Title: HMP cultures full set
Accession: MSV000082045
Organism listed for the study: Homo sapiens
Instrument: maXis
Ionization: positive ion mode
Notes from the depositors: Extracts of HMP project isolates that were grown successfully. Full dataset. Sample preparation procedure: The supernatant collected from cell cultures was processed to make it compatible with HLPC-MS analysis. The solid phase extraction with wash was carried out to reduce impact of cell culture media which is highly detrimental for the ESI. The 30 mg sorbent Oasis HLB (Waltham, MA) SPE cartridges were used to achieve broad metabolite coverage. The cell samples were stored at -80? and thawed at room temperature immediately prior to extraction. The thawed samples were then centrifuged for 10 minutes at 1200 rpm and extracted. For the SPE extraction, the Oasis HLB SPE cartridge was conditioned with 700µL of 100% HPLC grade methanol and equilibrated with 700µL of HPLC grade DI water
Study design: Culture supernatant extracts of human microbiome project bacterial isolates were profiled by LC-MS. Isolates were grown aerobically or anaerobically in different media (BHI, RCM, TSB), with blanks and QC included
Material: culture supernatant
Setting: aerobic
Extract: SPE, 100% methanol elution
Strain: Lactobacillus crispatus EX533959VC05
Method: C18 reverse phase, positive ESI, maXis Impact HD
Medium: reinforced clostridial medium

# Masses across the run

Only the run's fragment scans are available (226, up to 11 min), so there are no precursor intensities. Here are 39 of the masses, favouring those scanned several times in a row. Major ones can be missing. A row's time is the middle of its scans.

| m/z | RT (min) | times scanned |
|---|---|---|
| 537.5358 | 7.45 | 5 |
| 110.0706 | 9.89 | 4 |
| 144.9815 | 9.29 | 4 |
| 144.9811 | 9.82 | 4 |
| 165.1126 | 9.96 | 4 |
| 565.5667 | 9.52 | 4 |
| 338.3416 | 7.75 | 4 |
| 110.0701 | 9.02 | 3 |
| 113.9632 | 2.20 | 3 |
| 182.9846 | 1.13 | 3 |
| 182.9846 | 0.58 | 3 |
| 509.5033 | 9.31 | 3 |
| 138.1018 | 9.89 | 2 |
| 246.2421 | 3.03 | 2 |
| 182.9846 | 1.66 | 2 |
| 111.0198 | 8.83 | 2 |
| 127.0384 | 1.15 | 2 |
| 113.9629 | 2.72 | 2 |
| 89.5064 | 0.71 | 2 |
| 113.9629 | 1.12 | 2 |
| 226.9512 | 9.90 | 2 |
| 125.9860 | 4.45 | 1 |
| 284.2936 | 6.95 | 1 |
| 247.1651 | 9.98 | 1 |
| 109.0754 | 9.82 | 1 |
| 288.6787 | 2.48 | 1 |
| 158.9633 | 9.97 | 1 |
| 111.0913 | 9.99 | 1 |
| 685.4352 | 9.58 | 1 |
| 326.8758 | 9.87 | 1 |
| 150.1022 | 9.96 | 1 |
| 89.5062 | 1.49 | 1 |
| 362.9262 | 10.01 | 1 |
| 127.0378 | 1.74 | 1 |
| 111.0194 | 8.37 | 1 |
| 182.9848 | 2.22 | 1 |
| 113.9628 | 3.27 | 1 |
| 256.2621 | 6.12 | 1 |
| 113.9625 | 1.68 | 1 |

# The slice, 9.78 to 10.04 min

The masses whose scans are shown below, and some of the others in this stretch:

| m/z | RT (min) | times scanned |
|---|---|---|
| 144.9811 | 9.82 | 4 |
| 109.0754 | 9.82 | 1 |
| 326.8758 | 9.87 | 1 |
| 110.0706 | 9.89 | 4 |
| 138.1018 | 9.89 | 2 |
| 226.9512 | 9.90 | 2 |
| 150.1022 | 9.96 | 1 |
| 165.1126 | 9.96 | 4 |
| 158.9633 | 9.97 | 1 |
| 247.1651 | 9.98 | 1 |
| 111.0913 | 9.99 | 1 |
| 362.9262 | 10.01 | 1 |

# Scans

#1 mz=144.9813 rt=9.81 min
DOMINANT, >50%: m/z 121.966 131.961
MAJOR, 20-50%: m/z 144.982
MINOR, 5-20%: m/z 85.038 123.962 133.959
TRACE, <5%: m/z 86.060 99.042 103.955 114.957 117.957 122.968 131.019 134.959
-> Reads as inorganic or metal-containing ion. Estimated probability 0.80.

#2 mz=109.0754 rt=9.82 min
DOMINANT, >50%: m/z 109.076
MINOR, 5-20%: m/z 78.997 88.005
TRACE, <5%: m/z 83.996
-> The ion is C6H9N2+. A better scan would help confirm this.

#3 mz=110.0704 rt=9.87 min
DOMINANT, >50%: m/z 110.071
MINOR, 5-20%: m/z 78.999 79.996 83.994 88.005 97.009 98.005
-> Likely formula C5H7N3 ([M+H]+, ion C5H8N3+).

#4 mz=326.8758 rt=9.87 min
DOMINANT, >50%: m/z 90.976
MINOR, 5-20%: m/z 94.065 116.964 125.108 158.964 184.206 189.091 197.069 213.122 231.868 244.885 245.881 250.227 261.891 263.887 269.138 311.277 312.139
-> Reads as salt cluster ion (C2H4O4Cl2F3Na3K+). A better scan would help confirm this. Estimated probability 0.95.

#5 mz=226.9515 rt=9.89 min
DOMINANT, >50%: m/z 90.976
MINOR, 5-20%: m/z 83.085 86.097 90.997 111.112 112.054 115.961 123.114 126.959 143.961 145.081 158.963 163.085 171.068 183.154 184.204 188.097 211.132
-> No confident formula. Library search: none.

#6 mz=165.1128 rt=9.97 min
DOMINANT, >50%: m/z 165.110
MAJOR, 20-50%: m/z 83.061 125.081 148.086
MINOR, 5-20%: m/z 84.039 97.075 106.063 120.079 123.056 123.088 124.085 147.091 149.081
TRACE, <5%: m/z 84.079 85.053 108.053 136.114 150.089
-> The ion at 83.061 would be the monomer if this is a proton-bound dimer. Neutral losses: NH3 to 148.086. Formula candidates: C8H13N4+ 0.83. Assuming C8H13N4+: peaks explained: 149.081 C7H9N4+, 148.086 C8H10N3+, 125.081 C5H9N4+, 124.085 C6H10N3+, 97.075 C5H9N2+, 83.061 C4H7N2+. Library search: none.

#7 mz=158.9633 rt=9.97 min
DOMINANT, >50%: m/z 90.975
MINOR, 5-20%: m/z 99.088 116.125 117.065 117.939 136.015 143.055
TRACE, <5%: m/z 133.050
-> Reads as salt cluster ion. A better scan would help confirm this. Estimated probability 0.95.

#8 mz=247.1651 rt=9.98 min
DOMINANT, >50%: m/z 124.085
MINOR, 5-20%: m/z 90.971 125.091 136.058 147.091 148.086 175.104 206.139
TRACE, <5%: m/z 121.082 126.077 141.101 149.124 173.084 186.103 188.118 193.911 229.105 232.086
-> Best ion formula, uncertain: C12H19N6+. A better scan would help confirm this. Some main peaks are unassigned, so the spectrum may be mixed.

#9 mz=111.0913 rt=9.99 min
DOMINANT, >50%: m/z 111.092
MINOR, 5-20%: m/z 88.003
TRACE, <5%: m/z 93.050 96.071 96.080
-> Best ion formula, uncertain: C6H11N2+.

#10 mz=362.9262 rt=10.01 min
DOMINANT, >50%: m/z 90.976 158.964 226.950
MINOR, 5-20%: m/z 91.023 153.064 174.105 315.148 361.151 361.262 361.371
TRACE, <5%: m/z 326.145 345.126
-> Reads as salt cluster ion. Estimated probability 0.80.

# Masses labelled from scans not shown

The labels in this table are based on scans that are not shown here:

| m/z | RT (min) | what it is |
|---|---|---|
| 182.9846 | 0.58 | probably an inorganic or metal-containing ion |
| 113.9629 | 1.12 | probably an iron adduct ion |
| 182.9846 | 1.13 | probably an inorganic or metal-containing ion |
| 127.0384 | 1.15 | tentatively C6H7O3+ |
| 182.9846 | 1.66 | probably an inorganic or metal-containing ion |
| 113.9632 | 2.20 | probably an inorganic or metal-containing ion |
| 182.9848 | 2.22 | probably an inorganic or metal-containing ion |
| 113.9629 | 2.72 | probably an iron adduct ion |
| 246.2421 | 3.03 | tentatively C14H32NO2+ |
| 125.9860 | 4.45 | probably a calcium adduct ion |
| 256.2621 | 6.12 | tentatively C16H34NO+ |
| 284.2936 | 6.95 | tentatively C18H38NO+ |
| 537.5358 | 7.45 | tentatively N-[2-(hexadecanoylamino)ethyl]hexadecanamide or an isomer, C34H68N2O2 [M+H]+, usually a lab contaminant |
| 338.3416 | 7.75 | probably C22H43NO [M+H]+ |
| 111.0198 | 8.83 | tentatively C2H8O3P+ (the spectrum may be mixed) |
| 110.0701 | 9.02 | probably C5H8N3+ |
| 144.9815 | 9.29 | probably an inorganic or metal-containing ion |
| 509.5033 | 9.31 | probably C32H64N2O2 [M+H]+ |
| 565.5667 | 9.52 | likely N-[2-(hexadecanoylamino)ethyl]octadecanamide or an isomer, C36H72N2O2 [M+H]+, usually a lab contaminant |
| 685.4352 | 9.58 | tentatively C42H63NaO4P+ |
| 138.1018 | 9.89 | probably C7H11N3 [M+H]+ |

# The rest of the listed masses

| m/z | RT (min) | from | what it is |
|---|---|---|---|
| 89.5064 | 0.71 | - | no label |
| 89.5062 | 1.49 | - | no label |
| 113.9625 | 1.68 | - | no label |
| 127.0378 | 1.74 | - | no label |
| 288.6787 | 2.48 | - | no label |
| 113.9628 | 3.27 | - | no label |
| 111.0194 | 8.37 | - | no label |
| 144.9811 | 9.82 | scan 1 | probably an inorganic or metal-containing ion |
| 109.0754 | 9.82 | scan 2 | probably C6H9N2+ |
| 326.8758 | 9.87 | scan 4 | probably a salt cluster ion |
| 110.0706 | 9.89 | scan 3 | probably C5H7N3 [M+H]+ |
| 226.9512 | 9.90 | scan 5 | no label |
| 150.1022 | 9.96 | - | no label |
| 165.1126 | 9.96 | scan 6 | no label |
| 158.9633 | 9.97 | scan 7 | probably a salt cluster ion |
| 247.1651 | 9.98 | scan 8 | tentatively C12H19N6+ (the spectrum may be mixed) |
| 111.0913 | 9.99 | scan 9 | tentatively C6H11N2+ |
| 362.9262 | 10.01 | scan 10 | probably a salt cluster ion |